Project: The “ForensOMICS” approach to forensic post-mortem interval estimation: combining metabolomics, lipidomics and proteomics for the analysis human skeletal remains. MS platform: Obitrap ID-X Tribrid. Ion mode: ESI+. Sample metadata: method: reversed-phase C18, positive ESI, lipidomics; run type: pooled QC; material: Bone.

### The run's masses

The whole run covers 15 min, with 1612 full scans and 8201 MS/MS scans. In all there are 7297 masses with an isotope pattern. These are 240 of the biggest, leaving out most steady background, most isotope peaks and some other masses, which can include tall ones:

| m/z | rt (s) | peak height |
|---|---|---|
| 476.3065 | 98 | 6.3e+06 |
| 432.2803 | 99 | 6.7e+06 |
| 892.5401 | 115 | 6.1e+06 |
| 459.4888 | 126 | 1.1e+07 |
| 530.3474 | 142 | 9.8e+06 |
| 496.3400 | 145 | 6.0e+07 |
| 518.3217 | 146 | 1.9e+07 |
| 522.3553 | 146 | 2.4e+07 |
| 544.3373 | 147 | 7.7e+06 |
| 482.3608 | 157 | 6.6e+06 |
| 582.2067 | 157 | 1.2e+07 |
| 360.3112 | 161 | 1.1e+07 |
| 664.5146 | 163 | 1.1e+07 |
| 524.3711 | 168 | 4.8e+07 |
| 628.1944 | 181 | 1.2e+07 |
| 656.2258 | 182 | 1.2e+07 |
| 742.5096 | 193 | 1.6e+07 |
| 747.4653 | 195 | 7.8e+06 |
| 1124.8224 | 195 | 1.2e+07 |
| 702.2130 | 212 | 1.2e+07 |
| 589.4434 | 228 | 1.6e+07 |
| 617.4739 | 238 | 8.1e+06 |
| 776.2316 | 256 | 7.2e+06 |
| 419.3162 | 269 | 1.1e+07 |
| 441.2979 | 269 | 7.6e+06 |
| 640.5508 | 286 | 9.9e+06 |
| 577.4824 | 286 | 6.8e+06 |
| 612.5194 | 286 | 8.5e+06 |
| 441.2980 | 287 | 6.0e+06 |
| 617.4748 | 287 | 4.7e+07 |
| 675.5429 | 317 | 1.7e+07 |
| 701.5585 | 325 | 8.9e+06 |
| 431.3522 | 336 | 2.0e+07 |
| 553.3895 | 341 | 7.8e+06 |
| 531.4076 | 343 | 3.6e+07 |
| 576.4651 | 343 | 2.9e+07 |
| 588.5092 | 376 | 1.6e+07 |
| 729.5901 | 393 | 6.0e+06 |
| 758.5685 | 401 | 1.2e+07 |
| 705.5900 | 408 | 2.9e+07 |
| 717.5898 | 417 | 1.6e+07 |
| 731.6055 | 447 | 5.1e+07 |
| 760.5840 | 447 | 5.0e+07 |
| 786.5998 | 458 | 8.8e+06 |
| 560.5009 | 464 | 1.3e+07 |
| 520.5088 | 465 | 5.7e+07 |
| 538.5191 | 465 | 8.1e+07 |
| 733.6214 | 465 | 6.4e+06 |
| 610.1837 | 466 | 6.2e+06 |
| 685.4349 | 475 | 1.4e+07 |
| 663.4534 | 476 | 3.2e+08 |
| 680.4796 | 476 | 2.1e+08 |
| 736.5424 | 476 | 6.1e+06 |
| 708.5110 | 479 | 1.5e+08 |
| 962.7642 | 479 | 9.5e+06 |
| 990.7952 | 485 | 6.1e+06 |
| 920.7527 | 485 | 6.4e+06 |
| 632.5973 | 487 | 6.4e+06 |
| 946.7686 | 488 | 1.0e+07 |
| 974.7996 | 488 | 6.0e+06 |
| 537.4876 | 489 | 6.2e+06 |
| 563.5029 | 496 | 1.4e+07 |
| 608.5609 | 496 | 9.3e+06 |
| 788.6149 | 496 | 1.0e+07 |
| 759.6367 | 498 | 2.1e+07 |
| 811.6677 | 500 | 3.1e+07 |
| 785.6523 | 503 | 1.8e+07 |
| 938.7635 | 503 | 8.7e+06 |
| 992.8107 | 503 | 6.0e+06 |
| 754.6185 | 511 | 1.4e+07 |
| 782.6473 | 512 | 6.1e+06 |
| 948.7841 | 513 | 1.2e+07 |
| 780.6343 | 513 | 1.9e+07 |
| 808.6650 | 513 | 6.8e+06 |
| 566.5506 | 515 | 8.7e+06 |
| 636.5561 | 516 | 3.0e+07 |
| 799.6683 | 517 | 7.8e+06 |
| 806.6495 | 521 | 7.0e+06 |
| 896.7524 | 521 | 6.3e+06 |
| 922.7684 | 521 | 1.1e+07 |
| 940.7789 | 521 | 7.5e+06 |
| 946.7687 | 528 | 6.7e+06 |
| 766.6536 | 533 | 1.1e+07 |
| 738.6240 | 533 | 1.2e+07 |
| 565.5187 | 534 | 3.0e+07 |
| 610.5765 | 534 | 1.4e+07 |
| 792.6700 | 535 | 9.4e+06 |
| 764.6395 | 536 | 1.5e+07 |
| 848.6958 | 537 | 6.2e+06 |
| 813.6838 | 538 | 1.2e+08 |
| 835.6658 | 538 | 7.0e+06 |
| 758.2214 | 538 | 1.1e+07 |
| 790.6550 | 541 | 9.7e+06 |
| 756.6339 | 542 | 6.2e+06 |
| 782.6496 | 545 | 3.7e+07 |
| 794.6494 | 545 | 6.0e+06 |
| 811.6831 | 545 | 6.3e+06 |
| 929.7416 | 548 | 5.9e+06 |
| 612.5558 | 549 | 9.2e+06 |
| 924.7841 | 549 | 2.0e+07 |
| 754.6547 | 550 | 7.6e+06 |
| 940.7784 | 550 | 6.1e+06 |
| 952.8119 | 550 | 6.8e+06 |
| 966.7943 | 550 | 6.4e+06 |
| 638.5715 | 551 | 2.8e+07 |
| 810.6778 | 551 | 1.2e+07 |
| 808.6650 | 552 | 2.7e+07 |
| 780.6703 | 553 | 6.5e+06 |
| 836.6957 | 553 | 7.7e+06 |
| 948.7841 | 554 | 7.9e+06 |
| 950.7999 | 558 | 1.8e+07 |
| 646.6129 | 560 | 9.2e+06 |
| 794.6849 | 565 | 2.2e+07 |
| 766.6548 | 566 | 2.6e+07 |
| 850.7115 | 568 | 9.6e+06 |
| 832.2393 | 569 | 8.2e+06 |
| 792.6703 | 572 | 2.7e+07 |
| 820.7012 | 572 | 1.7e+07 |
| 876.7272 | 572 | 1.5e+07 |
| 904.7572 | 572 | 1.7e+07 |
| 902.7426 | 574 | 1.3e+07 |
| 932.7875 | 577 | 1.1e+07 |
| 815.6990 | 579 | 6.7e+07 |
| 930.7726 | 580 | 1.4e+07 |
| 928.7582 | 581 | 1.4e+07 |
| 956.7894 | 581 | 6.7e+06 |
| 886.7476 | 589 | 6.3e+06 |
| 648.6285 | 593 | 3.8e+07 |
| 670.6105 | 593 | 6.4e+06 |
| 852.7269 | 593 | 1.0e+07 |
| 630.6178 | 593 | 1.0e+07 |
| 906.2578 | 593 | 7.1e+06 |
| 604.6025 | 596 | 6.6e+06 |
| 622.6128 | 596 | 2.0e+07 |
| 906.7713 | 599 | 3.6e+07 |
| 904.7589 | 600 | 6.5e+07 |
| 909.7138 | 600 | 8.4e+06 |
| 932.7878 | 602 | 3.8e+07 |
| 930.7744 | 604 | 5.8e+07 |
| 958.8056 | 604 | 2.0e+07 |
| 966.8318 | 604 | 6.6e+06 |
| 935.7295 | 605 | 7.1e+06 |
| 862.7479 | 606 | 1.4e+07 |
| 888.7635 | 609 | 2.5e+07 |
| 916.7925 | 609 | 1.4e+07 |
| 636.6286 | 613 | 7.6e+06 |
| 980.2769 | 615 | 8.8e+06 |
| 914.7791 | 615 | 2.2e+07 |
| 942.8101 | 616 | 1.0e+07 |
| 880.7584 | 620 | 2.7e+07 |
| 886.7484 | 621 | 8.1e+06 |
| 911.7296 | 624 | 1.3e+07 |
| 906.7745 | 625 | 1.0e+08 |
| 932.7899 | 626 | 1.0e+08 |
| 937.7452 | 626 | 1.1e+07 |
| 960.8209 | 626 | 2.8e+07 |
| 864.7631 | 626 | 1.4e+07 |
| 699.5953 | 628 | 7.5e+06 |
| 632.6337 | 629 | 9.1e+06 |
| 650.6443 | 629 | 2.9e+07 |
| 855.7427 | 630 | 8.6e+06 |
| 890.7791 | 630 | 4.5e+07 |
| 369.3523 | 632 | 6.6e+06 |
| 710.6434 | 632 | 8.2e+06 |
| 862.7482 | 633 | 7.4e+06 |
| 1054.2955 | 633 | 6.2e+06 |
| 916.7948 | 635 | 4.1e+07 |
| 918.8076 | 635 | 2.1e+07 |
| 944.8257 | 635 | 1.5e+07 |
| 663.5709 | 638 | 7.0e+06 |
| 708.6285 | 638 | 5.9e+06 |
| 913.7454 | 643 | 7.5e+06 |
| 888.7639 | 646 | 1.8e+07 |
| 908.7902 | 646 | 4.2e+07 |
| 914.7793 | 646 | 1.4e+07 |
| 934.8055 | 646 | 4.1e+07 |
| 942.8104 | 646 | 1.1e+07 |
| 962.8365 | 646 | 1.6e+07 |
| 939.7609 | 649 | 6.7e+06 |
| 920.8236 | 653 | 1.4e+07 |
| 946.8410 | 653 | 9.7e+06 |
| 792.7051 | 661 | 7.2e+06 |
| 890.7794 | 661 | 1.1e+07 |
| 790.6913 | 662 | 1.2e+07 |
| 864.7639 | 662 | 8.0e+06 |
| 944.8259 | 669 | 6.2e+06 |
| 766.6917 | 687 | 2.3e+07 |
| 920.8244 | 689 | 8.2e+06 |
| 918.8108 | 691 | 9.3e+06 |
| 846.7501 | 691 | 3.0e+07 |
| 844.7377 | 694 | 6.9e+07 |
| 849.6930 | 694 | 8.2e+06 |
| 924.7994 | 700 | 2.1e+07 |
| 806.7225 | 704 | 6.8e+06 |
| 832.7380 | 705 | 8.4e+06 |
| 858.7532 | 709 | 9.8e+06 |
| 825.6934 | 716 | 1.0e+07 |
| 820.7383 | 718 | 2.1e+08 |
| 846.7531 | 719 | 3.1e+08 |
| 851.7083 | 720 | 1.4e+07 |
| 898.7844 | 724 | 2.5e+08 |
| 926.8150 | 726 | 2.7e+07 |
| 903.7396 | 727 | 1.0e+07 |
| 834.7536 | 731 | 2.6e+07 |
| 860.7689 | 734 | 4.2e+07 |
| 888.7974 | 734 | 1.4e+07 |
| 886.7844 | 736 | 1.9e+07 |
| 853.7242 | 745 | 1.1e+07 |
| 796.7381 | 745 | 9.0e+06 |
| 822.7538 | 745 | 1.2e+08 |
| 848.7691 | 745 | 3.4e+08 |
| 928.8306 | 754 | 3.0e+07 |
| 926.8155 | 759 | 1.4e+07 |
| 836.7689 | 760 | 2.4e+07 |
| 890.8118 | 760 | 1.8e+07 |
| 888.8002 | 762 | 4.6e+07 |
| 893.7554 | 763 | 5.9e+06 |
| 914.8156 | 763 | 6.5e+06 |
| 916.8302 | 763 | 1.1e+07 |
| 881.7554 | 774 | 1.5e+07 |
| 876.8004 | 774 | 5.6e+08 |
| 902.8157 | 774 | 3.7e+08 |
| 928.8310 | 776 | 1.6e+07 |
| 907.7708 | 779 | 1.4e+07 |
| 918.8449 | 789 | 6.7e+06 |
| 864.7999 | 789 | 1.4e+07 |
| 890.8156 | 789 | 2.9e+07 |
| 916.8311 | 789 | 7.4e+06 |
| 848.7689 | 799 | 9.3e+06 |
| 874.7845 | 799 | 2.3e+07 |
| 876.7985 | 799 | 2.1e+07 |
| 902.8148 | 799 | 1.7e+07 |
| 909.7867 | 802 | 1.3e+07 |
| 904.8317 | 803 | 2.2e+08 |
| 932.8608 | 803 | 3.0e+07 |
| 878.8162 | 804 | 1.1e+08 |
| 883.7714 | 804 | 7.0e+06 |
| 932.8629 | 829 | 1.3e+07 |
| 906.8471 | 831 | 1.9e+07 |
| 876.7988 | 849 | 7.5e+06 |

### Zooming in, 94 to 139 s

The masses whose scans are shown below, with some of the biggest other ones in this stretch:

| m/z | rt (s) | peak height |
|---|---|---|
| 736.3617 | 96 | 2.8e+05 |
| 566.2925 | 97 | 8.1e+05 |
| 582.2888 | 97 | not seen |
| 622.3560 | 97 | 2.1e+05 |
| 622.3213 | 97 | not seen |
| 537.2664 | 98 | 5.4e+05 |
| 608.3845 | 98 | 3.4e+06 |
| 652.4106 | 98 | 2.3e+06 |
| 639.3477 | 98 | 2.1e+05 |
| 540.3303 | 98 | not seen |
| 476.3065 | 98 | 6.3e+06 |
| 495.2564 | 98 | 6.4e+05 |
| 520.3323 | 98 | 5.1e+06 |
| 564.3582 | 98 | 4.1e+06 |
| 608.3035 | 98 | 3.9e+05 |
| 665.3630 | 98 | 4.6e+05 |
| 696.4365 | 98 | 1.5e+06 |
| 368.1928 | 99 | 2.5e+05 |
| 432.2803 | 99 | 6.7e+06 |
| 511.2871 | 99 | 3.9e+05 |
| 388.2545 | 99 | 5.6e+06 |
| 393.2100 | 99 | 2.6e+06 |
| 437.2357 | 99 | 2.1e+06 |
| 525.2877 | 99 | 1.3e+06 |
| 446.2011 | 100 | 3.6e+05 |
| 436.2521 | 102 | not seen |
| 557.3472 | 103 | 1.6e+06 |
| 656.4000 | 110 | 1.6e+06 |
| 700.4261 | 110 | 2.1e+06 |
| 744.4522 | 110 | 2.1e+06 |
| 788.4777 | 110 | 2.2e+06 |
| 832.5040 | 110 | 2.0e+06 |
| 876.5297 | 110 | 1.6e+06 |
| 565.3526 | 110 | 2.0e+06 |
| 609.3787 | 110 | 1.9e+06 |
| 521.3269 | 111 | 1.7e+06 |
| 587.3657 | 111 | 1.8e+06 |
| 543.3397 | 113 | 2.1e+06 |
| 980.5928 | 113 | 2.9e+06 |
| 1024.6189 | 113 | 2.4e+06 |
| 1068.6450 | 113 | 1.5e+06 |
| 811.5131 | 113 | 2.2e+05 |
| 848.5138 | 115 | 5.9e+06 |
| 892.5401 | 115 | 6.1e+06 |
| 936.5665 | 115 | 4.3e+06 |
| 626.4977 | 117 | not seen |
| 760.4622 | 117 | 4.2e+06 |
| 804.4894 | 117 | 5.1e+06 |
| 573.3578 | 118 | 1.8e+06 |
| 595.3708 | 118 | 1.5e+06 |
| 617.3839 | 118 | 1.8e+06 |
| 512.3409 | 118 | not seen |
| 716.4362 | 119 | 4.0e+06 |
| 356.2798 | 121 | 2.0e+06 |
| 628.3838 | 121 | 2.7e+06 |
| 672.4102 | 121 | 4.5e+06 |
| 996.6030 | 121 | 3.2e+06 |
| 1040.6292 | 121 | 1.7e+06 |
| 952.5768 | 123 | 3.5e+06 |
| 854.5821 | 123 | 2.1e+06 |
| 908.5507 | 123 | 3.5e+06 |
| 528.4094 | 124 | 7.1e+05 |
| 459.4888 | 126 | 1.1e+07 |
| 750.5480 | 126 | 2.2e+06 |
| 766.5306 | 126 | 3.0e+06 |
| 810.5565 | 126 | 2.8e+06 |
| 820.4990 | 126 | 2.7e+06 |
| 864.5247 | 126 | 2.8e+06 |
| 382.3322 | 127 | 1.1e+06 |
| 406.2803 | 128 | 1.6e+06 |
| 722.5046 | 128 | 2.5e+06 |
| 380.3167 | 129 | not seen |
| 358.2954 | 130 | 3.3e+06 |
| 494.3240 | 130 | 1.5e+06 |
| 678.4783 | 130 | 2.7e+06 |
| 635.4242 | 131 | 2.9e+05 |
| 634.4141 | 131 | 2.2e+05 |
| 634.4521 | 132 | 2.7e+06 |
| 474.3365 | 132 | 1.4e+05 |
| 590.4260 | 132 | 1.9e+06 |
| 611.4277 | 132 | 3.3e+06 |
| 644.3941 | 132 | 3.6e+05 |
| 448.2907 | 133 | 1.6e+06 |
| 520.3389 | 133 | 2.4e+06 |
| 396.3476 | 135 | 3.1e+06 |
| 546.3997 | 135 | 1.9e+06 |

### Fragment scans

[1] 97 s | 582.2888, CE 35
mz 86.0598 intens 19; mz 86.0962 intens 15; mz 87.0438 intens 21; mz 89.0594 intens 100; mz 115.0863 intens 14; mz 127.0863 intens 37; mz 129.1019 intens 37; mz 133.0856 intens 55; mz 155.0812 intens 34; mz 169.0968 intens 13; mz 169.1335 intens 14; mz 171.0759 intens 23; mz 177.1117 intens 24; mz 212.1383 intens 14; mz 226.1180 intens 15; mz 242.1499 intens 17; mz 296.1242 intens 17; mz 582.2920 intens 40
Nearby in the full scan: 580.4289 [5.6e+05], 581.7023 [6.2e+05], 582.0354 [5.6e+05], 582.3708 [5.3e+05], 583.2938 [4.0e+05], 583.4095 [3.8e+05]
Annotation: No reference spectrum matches. No formula scored well. Low-mass fragments fit 171.0759 C7H11N2O3+, 169.1335 C9H17N2O+, 169.0968 C8H13N2O2+, 155.0812 C7H11N2O2+, 129.1019 C6H13N2O+, 127.0863 C6H11N2O+, 115.0863 C5H11N2O+, 89.0594 C4H9O2+, 87.0438 C4H7O2+, 86.0962 C5H12N+, 86.0598 C4H8NO+.

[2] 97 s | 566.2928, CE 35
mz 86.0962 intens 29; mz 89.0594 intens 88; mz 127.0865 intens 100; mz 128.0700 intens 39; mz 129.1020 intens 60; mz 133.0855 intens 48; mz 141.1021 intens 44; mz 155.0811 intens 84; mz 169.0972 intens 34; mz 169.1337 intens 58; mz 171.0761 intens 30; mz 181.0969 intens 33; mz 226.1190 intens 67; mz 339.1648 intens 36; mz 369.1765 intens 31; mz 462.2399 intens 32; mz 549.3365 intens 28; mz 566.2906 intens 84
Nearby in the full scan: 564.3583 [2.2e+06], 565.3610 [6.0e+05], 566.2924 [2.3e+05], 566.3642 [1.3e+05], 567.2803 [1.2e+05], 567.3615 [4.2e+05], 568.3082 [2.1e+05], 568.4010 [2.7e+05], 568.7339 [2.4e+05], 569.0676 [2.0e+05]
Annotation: Ion formula probably C25H40N7O8+. This ion alone may not settle the call.
Annotated peaks: 566.2906 = precursor; 369.1765 = C16H25N4O6+; 339.1648 = C15H23N4O5+; 226.1190 = C10H16N3O3+; 181.0969 = C9H13N2O2+; 171.0761 = C7H11N2O3+; 169.1337 = C9H17N2O+; 169.0972 = C8H13N2O2+; 155.0811 = C7H11N2O2+; 141.1021 = C7H13N2O+; 129.1020 = C6H13N2O+; 128.0700 = C6H10NO2+; 127.0865 = C6H11N2O+; 89.0594 = C4H9O2+; 86.0962 = C5H12N+

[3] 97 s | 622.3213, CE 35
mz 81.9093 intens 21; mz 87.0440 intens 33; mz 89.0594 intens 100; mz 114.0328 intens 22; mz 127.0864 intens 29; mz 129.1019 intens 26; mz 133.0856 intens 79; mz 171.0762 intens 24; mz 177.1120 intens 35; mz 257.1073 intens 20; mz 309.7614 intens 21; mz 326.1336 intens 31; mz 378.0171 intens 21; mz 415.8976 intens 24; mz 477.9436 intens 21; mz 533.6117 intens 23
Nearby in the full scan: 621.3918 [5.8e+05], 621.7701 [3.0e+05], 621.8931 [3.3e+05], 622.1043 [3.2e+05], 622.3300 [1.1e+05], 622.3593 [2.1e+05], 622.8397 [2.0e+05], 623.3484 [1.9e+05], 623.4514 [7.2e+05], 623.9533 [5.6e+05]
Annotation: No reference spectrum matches. No formula scored well. Low-mass fragments fit 171.0762 C7H11N2O3+, 129.1019 C6H13N2O+, 127.0864 C6H11N2O+, 89.0594 C4H9O2+, 87.0440 C4H7O2+.

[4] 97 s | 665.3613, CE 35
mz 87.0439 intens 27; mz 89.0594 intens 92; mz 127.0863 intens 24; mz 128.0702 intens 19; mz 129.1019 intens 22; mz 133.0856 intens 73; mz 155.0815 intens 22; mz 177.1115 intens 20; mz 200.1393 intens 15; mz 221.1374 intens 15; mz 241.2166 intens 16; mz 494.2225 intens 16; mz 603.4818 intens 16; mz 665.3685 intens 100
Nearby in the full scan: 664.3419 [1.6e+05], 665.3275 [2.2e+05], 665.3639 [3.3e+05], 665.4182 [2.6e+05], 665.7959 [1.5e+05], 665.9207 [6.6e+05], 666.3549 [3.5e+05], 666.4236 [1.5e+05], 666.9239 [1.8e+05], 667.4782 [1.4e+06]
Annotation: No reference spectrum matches. No formula scored well. Low-mass fragments fit 155.0815 C7H11N2O2+, 129.1019 C6H13N2O+, 128.0702 C6H10NO2+, 127.0863 C6H11N2O+, 89.0594 C4H9O2+, 87.0439 C4H7O2+. The spectrum may be mixed.

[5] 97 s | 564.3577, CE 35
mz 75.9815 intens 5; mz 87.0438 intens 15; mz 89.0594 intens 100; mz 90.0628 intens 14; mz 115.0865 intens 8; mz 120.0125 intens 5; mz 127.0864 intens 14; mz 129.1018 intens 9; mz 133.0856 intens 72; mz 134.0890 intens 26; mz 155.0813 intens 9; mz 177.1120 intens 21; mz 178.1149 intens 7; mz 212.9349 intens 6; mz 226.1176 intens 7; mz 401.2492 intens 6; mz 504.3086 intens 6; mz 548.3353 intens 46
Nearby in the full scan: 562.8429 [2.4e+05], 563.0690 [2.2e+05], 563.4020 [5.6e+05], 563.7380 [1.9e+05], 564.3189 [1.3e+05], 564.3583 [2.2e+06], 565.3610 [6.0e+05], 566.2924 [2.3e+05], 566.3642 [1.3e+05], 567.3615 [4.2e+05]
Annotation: [M+NH4]+ of C24H50O13; probably dodecaethylene glycol, OCCOCCOCCOCCOCCOCCOCCOCCOCCOCCOCCOCCO or a near isomer. A better scan would help confirm this.
Candidates for C24H50O13 [M+NH4]+, with the chance of each: 0.48 dodecaethylene glycol, OCCOCCOCCOCCOCCOCCOCCOCCOCCOCCOCCOCCO; 0.52 something else
Annotated peaks: 89.0594 = C4H9O2+; 87.0438 = C4H7O2+

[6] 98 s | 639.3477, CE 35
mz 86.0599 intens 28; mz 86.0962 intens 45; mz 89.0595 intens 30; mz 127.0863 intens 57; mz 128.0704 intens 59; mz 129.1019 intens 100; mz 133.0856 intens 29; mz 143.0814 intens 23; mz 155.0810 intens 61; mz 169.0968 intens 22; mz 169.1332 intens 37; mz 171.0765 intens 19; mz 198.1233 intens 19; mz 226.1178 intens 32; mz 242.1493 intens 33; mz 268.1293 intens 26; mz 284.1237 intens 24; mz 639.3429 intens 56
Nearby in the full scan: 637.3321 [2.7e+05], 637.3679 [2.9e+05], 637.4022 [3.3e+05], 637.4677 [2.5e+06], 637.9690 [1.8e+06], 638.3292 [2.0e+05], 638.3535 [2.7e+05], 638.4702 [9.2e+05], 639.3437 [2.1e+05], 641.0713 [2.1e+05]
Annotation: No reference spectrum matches. No formula scored well. Low-mass fragments fit 171.0765 C7H11N2O3+, 169.1332 C9H17N2O+, 169.0968 C8H13N2O2+, 155.0810 C7H11N2O2+, 143.0814 C6H11N2O2+, 129.1019 C6H13N2O+, 128.0704 C6H10NO2+, 127.0863 C6H11N2O+, 89.0595 C4H9O2+, 86.0962 C5H12N+, 86.0599 C4H8NO+.

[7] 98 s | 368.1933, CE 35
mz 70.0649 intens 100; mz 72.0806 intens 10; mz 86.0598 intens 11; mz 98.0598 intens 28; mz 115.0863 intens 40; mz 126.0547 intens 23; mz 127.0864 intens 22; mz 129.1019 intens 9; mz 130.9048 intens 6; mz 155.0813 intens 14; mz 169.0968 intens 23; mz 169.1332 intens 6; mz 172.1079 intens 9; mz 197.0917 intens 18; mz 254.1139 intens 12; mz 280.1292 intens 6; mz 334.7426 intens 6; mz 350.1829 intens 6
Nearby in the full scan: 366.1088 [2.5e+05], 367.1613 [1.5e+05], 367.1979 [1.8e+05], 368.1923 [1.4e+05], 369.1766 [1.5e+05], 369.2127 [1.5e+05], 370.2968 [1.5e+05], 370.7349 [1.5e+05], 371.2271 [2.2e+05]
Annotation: Likely formula C16H25N5O5 ([M+H]+, ion C16H26N5O5+). Class: Polypeptides.
Candidates for C16H25N5O5 [M+H]+, with the chance of each: 0.20 CC(NC(=O)C1CCCN1C=O)C(=O)NCC(=O)N1CCCC1C(N)=O (in silico); 0.80 something else
Annotated peaks: 350.1829 = C16H24N5O4+; 280.1292 = C13H18N3O4+; 254.1139 = C11H16N3O4+; 197.0917 = C9H13N2O3+; 172.1079 = C7H14N3O2+; 169.1332 = C9H17N2O+; 169.0968 = C8H13N2O2+; 155.0813 = C7H11N2O2+; 129.1019 = C6H13N2O+; 127.0864 = C6H11N2O+; 126.0547 = C6H8NO2+; 115.0863 = C5H11N2O+; 98.0598 = C5H8NO+; 86.0598 = C4H8NO+; 72.0806 = C4H10N+; 70.0649 = C4H8N+

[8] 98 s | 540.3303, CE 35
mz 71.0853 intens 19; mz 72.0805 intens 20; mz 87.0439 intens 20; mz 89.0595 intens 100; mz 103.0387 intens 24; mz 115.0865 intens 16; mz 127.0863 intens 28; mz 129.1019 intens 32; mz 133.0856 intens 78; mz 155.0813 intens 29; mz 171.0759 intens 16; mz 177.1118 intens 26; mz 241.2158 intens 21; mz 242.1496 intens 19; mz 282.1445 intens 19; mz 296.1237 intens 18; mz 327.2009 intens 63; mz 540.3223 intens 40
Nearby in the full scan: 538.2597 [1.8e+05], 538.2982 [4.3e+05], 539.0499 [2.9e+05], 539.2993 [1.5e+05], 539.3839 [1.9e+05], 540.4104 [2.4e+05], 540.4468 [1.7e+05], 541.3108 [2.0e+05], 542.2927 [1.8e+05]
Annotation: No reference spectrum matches. No formula scored well. Low-mass fragments fit 171.0759 C7H11N2O3+, 155.0813 C7H11N2O2+, 129.1019 C6H13N2O+, 127.0863 C6H11N2O+, 115.0865 C5H11N2O+, 103.0387 C4H7O3+, 89.0595 C4H9O2+, 87.0439 C4H7O2+, 72.0805 C4H10N+, 71.0853 C5H11+.

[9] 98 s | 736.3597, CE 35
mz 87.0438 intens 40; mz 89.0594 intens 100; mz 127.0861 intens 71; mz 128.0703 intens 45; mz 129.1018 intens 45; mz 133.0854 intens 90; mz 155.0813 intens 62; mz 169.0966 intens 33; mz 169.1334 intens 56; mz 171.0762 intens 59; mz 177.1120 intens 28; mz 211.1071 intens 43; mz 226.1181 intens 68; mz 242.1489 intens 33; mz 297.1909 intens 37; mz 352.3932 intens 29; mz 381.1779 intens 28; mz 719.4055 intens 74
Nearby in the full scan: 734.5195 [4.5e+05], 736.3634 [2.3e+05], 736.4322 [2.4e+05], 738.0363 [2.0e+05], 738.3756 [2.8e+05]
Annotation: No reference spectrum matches. No formula scored well. Low-mass fragments fit 171.0762 C7H11N2O3+, 169.1334 C9H17N2O+, 169.0966 C8H13N2O2+, 155.0813 C7H11N2O2+, 129.1018 C6H13N2O+, 128.0703 C6H10NO2+, 127.0861 C6H11N2O+, 89.0594 C4H9O2+, 87.0438 C4H7O2+. The spectrum may be mixed.

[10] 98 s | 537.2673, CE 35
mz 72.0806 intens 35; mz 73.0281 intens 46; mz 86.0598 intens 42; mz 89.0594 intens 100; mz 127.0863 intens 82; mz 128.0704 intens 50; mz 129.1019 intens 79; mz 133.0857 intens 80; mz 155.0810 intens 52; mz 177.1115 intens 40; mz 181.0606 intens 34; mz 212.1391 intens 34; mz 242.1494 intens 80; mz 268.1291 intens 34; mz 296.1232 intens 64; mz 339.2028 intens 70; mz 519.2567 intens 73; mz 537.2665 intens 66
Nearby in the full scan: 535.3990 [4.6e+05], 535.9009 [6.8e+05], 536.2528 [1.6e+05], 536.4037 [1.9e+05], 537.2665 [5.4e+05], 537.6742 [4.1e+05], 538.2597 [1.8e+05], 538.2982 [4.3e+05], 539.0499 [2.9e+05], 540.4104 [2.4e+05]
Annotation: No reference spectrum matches. Ranked ion formulas (unconfirmed): C24H37N6O8+, score 0.12. Mass differences fit H2O to 519.2567. Low-mass fragments fit 155.0810 C7H11N2O2+, 129.1019 C6H13N2O+, 128.0704 C6H10NO2+, 127.0863 C6H11N2O+, 89.0594 C4H9O2+, 86.0598 C4H8NO+, 73.0281 C3H5O2+, 72.0806 C4H10N+.

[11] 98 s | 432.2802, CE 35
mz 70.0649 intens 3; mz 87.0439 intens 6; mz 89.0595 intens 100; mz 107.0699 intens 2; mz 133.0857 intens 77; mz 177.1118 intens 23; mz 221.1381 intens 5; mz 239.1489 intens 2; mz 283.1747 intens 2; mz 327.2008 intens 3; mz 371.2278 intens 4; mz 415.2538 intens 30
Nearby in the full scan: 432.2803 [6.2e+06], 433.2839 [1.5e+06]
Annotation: [M+NH4]+ of C18H38O10; best candidate, uncertain: Nonaethylene glycol, OCCOCCOCCOCCOCCOCCOCCOCCOCCO. Class: Organooxygen compounds.
Candidates for C18H38O10 [M+NH4]+, with the chance of each: 0.61 Nonaethylene glycol, OCCOCCOCCOCCOCCOCCOCCOCCOCCO; 0.39 something else
Annotated peaks: 415.2538 = C18H39O10+; 371.2278 = C16H35O9+; 221.1381 = C10H21O5+; 89.0595 = C4H9O2+; 87.0439 = C4H7O2+

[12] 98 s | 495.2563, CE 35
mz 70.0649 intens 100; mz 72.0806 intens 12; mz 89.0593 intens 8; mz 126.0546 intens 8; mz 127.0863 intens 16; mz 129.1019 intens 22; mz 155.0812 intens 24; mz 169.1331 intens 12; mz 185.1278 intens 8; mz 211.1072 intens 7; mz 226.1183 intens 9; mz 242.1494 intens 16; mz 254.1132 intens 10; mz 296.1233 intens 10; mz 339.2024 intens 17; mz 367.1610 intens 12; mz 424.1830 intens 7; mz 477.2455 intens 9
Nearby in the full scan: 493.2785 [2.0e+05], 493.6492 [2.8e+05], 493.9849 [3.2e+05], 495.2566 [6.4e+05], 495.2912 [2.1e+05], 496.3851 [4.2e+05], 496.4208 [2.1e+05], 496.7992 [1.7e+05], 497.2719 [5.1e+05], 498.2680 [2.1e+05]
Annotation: Ion formula probably C22H35N6O7+.
Annotated peaks: 477.2455 = C22H33N6O6+; 424.1830 = C18H26N5O7+; 367.1610 = C16H23N4O6+; 339.2024 = C16H27N4O4+; 296.1233 = C13H18N3O5+; 254.1132 = C11H16N3O4+; 242.1494 = C11H20N3O3+; 226.1183 = C10H16N3O3+; 211.1072 = C10H15N2O3+; 185.1278 = C9H17N2O2+; 169.1331 = C9H17N2O+; 155.0812 = C7H11N2O2+; 129.1019 = C6H13N2O+; 127.0863 = C6H11N2O+; 126.0546 = C6H8NO2+; 89.0593 = C4H9O2+; 72.0806 = C4H10N+; 70.0649 = C4H8N+

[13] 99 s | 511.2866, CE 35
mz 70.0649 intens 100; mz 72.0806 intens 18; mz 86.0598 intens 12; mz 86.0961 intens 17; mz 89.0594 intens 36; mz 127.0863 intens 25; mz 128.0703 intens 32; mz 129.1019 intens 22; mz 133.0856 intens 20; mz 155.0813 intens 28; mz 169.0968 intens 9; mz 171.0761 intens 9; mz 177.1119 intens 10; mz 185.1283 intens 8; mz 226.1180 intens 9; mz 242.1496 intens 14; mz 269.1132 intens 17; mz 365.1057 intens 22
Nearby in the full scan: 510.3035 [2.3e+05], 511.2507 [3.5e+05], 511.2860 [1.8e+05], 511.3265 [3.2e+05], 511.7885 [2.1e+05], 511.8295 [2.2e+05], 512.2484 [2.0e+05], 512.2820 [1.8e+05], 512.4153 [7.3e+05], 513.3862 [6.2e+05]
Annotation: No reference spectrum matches. Ranked ion formulas (unconfirmed): C23H39N6O7+, score 0.21. Low-mass fragments fit 171.0761 C7H11N2O3+, 169.0968 C8H13N2O2+, 155.0813 C7H11N2O2+, 129.1019 C6H13N2O+, 128.0703 C6H10NO2+, 127.0863 C6H11N2O+, 89.0594 C4H9O2+, 86.0961 C5H12N+, 86.0598 C4H8NO+, 72.0806 C4H10N+, 70.0649 C4H8N+. The spectrum may be mixed.

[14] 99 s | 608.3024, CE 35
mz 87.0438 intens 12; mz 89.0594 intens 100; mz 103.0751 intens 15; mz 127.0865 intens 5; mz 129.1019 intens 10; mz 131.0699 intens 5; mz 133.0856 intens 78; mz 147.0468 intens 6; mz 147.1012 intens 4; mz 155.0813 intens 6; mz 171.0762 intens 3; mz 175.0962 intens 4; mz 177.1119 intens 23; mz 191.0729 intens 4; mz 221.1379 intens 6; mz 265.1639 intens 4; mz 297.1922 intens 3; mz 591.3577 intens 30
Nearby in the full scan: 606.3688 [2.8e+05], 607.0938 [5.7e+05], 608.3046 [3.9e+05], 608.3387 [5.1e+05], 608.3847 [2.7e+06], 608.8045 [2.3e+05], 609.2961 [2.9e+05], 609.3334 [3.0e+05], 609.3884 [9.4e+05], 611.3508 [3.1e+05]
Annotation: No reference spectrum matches. No formula scored well. Low-mass fragments fit 155.0813 C7H11N2O2+, 131.0699 C6H11O3+, 129.1019 C6H13N2O+, 103.0751 C5H11O2+, 89.0594 C4H9O2+, 87.0438 C4H7O2+. The spectrum may be mixed.

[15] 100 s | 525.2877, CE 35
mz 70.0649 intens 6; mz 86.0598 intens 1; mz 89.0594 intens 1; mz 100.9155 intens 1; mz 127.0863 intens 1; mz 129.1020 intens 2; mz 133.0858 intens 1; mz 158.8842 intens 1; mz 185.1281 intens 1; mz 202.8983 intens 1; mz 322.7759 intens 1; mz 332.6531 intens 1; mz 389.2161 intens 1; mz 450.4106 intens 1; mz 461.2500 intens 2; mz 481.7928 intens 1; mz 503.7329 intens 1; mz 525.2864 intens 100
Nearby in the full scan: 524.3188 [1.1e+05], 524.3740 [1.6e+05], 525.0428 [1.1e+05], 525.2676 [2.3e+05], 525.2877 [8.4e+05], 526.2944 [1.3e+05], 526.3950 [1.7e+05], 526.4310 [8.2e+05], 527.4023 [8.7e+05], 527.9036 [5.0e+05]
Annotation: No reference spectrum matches. No formula scored well. Low-mass fragments fit 129.1020 C6H13N2O+, 127.0863 C6H11N2O+, 89.0594 C4H9O2+, 86.0598 C4H8NO+, 70.0649 C4H8N+.

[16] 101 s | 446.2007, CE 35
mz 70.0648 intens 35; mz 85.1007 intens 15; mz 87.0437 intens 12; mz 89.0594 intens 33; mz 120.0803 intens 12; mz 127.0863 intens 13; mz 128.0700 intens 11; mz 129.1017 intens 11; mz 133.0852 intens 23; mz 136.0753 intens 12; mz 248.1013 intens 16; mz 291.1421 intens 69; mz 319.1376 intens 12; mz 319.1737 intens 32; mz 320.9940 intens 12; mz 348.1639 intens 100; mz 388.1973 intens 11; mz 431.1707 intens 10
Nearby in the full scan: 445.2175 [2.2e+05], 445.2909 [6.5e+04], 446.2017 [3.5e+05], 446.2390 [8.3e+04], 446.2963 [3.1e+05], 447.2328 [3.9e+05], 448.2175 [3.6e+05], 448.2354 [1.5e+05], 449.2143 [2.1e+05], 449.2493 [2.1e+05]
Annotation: Ion formula probably C19H29N5NaO6+. This ion alone may not settle the call. The spectrum may be mixed.
Annotated peaks: 388.1973 = C19H26N5O4+; 348.1639 = C14H23N5NaO4+; 319.1737 = C14H24N4NaO3+; 319.1376 = C13H20N4NaO4+; 291.1421 = C12H20N4NaO3+; 248.1013 = C12H17NaO4+•; 136.0753 = C8H10NO+; 129.1017 = C6H13N2O+; 128.0700 = C6H10NO2+; 127.0863 = C6H11N2O+; 120.0803 = C8H10N+; 89.0594 = C4H9O2+; 87.0437 = C4H7O2+; 85.1007 = C6H13+; 70.0648 = C4H8N+

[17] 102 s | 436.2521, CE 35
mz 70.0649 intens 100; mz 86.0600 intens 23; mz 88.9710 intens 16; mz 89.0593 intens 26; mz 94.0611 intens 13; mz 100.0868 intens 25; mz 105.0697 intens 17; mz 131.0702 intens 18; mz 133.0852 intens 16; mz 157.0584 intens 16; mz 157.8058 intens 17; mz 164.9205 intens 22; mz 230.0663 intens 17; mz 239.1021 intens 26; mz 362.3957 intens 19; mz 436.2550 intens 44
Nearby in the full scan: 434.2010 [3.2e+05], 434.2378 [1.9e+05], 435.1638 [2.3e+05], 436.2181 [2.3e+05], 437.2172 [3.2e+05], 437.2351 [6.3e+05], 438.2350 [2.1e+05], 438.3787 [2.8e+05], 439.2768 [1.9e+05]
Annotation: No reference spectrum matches. No formula scored well. Low-mass fragments fit 131.0702 C6H11O3+, 105.0697 C8H9+, 100.0868 C4H10N3+, 89.0593 C4H9O2+, 86.0600 C4H8NO+, 70.0649 C4H8N+.

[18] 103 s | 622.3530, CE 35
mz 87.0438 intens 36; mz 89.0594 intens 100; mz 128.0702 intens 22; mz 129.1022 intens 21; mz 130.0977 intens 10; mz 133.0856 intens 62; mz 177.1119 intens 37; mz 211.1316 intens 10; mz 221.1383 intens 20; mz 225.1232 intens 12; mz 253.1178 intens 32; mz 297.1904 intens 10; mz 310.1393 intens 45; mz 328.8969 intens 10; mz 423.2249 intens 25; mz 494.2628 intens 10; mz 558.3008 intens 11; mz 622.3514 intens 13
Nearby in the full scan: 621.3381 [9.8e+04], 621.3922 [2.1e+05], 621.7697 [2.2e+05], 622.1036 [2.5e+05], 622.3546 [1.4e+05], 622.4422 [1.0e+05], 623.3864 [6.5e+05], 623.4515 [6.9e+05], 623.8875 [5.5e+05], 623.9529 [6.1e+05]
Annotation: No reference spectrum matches. Ranked ion formulas (unconfirmed): C28H52N3O12+, score 0.42. Low-mass fragments fit 129.1022 C6H13N2O+, 128.0702 C6H10NO2+, 89.0594 C4H9O2+, 87.0438 C4H7O2+. The spectrum may be mixed.

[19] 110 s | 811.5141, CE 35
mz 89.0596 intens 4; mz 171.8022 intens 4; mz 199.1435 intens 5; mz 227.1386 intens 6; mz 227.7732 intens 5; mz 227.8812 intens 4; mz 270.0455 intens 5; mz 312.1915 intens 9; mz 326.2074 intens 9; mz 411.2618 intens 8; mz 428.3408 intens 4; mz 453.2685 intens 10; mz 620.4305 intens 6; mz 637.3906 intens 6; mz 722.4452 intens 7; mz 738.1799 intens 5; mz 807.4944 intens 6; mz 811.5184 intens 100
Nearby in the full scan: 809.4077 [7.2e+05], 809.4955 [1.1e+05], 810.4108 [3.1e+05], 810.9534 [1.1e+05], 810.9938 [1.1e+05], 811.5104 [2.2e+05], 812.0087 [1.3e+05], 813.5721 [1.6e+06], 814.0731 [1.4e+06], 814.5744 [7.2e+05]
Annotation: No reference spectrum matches. No formula scored well. Low-mass fragments fit 89.0596 C4H9O2+. The spectrum may be mixed.

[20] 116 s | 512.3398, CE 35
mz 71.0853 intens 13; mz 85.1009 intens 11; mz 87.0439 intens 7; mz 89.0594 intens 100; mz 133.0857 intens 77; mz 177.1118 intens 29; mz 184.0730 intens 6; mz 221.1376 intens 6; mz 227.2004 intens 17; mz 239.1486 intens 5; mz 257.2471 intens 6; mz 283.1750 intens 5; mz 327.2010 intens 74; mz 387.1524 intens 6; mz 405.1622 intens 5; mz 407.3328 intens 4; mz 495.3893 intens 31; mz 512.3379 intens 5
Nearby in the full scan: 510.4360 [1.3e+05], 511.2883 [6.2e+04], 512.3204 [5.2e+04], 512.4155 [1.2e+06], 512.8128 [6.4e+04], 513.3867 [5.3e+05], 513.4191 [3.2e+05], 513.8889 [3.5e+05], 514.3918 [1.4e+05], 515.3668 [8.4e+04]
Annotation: Ion formula probably C24H50NO10+.
Annotated peaks: 512.3379 = precursor; 327.2010 = C14H31O8+; 283.1750 = C12H27O7+; 257.2471 = C16H33O2+; 239.1486 = C10H23O6+; 227.2004 = C14H27O2+; 221.1376 = C10H21O5+; 89.0594 = C4H9O2+; 87.0439 = C4H7O2+; 85.1009 = C6H13+; 71.0853 = C5H11+

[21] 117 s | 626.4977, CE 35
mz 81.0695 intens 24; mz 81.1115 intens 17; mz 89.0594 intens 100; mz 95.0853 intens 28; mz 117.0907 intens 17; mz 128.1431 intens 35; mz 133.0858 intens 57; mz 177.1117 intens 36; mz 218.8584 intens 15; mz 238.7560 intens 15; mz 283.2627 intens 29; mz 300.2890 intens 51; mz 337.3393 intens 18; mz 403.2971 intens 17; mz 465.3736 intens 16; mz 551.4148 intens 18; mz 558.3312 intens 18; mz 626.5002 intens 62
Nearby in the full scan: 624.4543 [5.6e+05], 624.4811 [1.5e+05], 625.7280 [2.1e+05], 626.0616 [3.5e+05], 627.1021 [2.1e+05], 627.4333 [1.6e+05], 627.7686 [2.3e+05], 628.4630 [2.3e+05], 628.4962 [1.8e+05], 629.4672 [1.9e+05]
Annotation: Ion formula probably C36H68NO7+.
Annotated peaks: 626.5002 = precursor; 551.4148 = C32H57NO6+•; 300.2890 = C18H38NO2+; 283.2627 = C18H35O2+; 128.1431 = C8H18N+; 117.0907 = C6H13O2+; 95.0853 = C7H11+; 81.0695 = C6H9+

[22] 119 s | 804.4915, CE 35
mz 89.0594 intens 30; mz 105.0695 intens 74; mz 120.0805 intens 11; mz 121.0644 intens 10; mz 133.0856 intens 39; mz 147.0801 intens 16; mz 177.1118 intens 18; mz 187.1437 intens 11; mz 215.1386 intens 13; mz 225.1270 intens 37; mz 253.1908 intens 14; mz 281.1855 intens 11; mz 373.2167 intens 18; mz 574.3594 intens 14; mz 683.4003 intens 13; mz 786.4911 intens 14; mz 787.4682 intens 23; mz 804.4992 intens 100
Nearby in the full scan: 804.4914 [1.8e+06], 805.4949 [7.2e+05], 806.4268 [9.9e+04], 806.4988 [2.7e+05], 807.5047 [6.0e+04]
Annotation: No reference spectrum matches. No formula scored well. Low-mass fragments fit 121.0644 C8H9O+, 120.0805 C8H10N+, 105.0695 C8H9+, 89.0594 C4H9O2+.

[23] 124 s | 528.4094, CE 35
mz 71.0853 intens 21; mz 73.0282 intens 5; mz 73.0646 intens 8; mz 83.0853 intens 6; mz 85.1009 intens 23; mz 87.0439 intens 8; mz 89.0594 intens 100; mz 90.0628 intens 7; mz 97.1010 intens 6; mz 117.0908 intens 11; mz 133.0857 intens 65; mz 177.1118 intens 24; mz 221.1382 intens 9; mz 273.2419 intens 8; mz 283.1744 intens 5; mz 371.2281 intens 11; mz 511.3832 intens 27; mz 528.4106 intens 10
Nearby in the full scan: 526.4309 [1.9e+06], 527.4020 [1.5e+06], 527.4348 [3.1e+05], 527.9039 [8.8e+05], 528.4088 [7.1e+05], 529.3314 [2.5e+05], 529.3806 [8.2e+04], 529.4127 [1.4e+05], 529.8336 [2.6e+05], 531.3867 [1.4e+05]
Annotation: [M+NH4]+ of C26H54O9; a weak lead is CCCCCCCCCCOCCOCCOCCOCCOCCOCCOCCOCCO or something close to it. Class: Organooxygen compounds. The spectrum may be mixed.
Annotated peaks: 528.4106 = precursor; 511.3832 = C26H55O9+; 371.2281 = C16H35O9+; 283.1744 = C12H27O7+; 273.2419 = C16H33O3+; 221.1382 = C10H21O5+; 117.0908 = C6H13O2+; 97.1010 = C7H13+; 89.0594 = C4H9O2+; 87.0439 = C4H7O2+; 85.1009 = C6H13+; 83.0853 = C6H11+; 73.0646 = C4H9O+; 73.0282 = C3H5O2+; 71.0853 = C5H11+

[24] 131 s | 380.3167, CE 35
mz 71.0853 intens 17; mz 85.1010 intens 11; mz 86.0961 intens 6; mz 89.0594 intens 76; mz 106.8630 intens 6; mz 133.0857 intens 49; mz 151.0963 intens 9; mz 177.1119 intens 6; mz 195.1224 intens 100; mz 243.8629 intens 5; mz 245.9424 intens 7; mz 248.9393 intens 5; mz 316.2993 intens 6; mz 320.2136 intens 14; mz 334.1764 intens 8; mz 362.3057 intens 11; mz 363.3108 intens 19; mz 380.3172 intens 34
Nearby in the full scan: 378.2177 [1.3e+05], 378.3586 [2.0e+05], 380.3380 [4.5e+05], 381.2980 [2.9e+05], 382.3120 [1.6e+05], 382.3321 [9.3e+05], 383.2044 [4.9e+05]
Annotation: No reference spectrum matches. No formula scored well. Mass differences fit H2O to 362.3057. Low-mass fragments fit 151.0963 C6H15O4+, 89.0594 C4H9O2+, 86.0961 C5H12N+, 85.1010 C6H13+, 71.0853 C5H11+.

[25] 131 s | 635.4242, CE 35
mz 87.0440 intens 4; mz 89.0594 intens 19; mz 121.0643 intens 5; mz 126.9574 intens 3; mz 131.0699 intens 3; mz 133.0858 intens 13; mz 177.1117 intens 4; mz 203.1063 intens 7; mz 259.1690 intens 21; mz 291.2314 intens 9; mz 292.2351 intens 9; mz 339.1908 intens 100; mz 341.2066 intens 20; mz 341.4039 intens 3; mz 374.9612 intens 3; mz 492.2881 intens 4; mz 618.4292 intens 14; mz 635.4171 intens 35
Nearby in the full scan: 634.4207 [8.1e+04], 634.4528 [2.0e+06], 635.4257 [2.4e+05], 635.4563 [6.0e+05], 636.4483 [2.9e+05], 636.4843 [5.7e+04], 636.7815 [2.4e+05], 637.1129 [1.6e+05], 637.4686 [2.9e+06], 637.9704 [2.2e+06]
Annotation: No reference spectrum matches. Ranked ion formulas (unconfirmed): C33H60N2NaO8+, score 0.46; C35H59N2O8+, score 0.09. Low-mass fragments fit 89.0594 C4H9O2+. The spectrum may be mixed.

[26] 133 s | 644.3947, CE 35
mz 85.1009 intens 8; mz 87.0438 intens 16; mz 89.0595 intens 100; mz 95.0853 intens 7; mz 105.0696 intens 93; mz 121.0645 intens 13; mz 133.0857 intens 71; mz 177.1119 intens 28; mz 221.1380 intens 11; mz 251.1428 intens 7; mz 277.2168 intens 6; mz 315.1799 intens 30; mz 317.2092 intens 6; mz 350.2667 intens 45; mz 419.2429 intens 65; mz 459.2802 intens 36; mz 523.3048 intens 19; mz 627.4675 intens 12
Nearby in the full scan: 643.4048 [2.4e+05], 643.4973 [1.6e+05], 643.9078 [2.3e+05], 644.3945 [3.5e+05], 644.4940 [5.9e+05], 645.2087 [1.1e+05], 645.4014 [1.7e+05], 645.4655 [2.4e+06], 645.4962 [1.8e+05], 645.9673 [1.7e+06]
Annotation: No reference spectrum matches. No formula scored well. Low-mass fragments fit 121.0645 C8H9O+, 105.0696 C8H9+, 95.0853 C7H11+, 89.0595 C4H9O2+, 87.0438 C4H7O2+, 85.1009 C6H13+. The spectrum may be mixed.

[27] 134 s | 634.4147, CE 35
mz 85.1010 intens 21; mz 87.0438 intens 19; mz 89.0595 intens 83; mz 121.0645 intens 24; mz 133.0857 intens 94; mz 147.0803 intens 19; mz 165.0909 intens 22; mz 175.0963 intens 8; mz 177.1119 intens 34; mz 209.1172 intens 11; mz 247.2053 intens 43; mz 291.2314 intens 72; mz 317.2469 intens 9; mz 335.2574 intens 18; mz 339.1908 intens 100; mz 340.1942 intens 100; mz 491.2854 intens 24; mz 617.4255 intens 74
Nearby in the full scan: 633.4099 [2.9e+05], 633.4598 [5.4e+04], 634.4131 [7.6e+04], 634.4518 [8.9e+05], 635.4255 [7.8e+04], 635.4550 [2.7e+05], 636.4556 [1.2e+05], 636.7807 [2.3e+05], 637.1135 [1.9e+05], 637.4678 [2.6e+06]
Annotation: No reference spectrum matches. No formula scored well. Low-mass fragments fit 165.0909 C10H13O2+, 121.0645 C8H9O+, 89.0595 C4H9O2+, 87.0438 C4H7O2+, 85.1010 C6H13+. The spectrum may be mixed.

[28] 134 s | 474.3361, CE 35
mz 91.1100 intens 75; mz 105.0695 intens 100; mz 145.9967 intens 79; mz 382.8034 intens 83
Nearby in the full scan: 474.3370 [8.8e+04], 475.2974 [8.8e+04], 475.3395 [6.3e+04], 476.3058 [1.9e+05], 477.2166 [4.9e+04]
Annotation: Ion formula probably C32H44NO2+. A better scan would help confirm this.

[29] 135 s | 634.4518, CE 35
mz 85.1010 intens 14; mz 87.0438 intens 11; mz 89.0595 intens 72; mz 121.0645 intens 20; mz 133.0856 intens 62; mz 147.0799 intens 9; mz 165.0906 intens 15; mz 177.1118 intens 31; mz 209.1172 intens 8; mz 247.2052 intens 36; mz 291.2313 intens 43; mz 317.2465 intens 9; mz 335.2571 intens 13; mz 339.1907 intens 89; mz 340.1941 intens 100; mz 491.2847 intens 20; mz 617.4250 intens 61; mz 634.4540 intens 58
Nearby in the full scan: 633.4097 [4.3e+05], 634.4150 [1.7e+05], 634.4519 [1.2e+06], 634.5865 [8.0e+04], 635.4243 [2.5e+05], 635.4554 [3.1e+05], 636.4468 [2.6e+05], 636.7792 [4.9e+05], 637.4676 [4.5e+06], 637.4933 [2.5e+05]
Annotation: [M+NH4]+ of C33H60O10; best candidate, uncertain: Nonoxynol-9, CCCCCCCCCc1ccc(OCCOCCOCCOCCOCCOCCOCCOCCOCCO)cc1. Class: Phenol ethers.
Candidates for C33H60O10 [M+NH4]+, with the chance of each: 0.63 Nonoxynol-9, CCCCCCCCCc1ccc(OCCOCCOCCOCCOCCOCCOCCOCCOCCO)cc1; 0.07 CCCCCCC(C)(C)c1ccc(OCCOCCOCCOCCOCCOCCOCCOCCOCCO)cc1; 0.06 CCC(C)CCC(CC)c1ccc(OCCOCCOCCOCCOCCOCCOCCOCCOCCO)cc1; 0.04 CCC(C)CC(C)(CC)c1ccc(OCCOCCOCCOCCOCCOCCOCCOCCOCCO)cc1; 0.20 something else
Annotated peaks: 634.4540 = precursor; 617.4250 = C33H61O10+; 491.2847 = C24H43O10+; 335.2571 = C21H35O3+; 317.2465 = C21H33O2+; 291.2313 = C19H31O2+; 247.2052 = C17H27O+; 209.1172 = C12H17O3+; 165.0906 = C10H13O2+; 147.0799 = C10H11O+; 121.0645 = C8H9O+; 89.0595 = C4H9O2+; 87.0438 = C4H7O2+; 85.1010 = C6H13+

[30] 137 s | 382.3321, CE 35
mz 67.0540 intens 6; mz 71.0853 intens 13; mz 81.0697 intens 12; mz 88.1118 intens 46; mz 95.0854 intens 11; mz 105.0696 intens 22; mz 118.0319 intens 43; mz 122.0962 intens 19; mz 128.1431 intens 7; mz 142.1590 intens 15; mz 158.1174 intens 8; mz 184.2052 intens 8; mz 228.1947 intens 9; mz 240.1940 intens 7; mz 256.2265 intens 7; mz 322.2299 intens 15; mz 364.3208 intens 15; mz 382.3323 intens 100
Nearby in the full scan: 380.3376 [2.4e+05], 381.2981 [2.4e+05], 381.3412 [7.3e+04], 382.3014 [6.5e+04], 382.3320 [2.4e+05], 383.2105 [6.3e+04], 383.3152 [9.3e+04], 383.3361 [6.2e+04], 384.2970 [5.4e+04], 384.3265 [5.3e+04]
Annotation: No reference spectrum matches. No formula scored well. Mass differences fit H2O to 364.3208. Low-mass fragments fit 158.1174 C8H16NO2+, 142.1590 C9H20N+, 128.1431 C8H18N+, 122.0962 C8H12N+, 105.0696 C8H9+, 95.0854 C7H11+, 88.1118 C5H14N+, 81.0697 C6H9+, 71.0853 C5H11+, 67.0540 C5H7+.

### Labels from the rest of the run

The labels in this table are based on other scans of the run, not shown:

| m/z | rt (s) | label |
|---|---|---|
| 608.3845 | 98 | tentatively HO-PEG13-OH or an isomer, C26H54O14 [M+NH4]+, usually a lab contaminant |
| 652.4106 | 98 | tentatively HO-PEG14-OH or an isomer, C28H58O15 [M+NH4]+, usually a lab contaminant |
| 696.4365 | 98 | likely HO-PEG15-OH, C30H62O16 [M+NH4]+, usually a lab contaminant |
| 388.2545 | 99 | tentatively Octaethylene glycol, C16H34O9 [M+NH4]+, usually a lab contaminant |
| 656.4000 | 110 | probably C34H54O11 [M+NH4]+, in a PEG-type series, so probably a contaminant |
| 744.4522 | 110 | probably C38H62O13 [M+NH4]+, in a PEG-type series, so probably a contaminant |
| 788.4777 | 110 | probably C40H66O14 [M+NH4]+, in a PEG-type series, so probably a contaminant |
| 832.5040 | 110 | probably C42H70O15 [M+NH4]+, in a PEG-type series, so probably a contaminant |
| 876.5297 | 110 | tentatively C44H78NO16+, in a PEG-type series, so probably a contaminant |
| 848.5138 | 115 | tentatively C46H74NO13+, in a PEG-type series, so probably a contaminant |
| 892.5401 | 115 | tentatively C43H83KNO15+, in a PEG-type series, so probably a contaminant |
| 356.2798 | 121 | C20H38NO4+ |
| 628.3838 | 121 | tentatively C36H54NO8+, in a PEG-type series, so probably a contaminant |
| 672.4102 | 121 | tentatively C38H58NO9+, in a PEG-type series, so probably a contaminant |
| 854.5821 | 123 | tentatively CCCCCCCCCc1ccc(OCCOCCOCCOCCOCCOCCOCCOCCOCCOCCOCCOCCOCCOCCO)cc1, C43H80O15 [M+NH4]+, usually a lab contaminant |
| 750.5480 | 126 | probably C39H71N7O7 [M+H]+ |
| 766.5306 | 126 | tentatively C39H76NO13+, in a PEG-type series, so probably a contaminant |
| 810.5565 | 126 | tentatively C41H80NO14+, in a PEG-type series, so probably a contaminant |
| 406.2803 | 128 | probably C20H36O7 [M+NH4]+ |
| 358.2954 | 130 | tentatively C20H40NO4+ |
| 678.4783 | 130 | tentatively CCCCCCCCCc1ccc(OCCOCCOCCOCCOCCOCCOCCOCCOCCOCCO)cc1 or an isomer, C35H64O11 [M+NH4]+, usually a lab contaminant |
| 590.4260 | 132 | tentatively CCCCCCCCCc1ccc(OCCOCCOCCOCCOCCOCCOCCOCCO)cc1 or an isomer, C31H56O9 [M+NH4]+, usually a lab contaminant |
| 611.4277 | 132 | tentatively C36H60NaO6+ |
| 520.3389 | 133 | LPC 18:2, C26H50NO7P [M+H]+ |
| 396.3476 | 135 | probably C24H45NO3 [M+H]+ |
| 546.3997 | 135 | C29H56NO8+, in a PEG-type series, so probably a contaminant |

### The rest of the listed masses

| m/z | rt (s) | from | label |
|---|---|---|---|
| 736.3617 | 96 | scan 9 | unassigned |
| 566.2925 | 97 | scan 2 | tentatively C25H40N7O8+ |
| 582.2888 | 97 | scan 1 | unassigned |
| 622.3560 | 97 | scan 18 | unassigned |
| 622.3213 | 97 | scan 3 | unassigned |
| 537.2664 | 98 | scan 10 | unassigned |
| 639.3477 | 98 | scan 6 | unassigned |
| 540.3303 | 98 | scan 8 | unassigned |
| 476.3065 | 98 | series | probably a PEG-type polymer or detergent, one of a series with steps of C2H4O |
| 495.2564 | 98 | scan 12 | tentatively C22H35N6O7+ |
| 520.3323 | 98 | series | probably a PEG-type polymer or detergent, one of a series with steps of C2H4O |
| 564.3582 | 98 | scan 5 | likely dodecaethylene glycol or an isomer, C24H50O13 [M+NH4]+, usually a lab contaminant |
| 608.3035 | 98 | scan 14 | unassigned |
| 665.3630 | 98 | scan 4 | unassigned |
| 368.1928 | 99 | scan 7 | probably C16H25N5O5 [M+H]+ |
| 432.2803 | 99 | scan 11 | tentatively Nonaethylene glycol, C18H38O10 [M+NH4]+, usually a lab contaminant |
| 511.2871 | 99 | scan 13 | unassigned |
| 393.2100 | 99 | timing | probably [M+Na]+ of the molecule that gives 388.2545 (tentatively Octaethylene glycol), usually a lab contaminant |
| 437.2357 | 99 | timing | probably [M+Na]+ of the molecule that gives 432.2803 (tentatively Nonaethylene glycol), usually a lab contaminant |
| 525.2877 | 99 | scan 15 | unassigned |
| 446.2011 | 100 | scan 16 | tentatively C19H29N5NaO6+ (the spectrum may be mixed) |
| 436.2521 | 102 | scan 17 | unassigned |
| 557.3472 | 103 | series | probably a PEG-type polymer or detergent, one of a series with steps of C2H4O |
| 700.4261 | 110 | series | probably a PEG-type polymer or detergent, one of a series with steps of C2H4O |
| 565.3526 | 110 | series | probably a PEG-type polymer or detergent, one of a series with steps of C2H4O |
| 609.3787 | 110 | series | probably a PEG-type polymer or detergent, one of a series with steps of C2H4O |
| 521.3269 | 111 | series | probably a PEG-type polymer or detergent, one of a series with steps of C2H4O |
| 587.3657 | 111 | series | probably a PEG-type polymer or detergent, one of a series with steps of C2H4O |
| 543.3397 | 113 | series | probably a PEG-type polymer or detergent, one of a series with steps of C2H4O |
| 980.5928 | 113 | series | probably a PEG-type polymer or detergent, one of a series with steps of C2H4O |
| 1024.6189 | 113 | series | probably a PEG-type polymer or detergent, one of a series with steps of C2H4O |
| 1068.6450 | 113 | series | probably a PEG-type polymer or detergent, one of a series with steps of C2H4O |
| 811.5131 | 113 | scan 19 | unassigned |
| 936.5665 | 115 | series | probably a PEG-type polymer or detergent, one of a series with steps of C2H4O |
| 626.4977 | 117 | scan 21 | tentatively C36H68NO7+ (not in the survey scan, so doubtful) |
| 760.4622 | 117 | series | probably a PEG-type polymer or detergent, one of a series with steps of C2H4O |
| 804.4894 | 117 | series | probably a PEG-type polymer or detergent, one of a series with steps of C2H4O |
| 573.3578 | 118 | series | probably a PEG-type polymer or detergent, one of a series with steps of C2H4O |
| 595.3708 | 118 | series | probably a PEG-type polymer or detergent, one of a series with steps of C2H4O |
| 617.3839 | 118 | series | probably a PEG-type polymer or detergent, one of a series with steps of C2H4O |
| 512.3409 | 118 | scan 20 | tentatively C24H50NO10+ (not in the survey scan, so doubtful) |
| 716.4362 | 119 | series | probably a PEG-type polymer or detergent, one of a series with steps of C2H4O |
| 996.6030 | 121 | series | probably a PEG-type polymer or detergent, one of a series with steps of C2H4O |
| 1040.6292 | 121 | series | probably a PEG-type polymer or detergent, one of a series with steps of C2H4O |
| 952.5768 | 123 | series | probably a PEG-type polymer or detergent, one of a series with steps of C2H4O |
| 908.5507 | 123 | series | probably a PEG-type polymer or detergent, one of a series with steps of C2H4O |
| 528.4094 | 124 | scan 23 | tentatively CCCCCCCCCCOCCOCCOCCOCCOCCOCCOCCOCCO or an isomer, C26H54O9 [M+NH4]+ (the spectrum may be mixed), usually a lab contaminant |
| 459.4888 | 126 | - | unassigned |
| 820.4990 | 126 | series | probably a PEG-type polymer or detergent, one of a series with steps of C2H4O |
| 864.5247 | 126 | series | probably a PEG-type polymer or detergent, one of a series with steps of C2H4O |
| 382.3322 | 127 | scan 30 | unassigned |
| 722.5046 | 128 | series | probably a PEG-type polymer or detergent, one of a series with steps of C2H4O |
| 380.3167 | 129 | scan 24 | unassigned |
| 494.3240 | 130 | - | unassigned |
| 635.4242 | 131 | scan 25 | unassigned |
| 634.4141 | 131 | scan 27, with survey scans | probably an isotope peak of 633.4102 |
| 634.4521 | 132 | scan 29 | tentatively Nonoxynol-9, C33H60O10 [M+NH4]+, usually a lab contaminant |
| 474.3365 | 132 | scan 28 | tentatively C32H44NO2+ |
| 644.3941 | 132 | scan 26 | unassigned |
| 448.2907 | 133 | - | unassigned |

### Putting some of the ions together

- At 99 s, 2 masses probably come from one molecule, tentatively Nonaethylene glycol (C18H38O10), usually a lab contaminant: 432.2803 [M+NH4]+ and 437.2357 [M+Na]+.
- At 99 s, 2 masses probably come from one molecule, tentatively Octaethylene glycol (C16H34O9), usually a lab contaminant: 388.2545 [M+NH4]+ and 393.2100 [M+Na]+.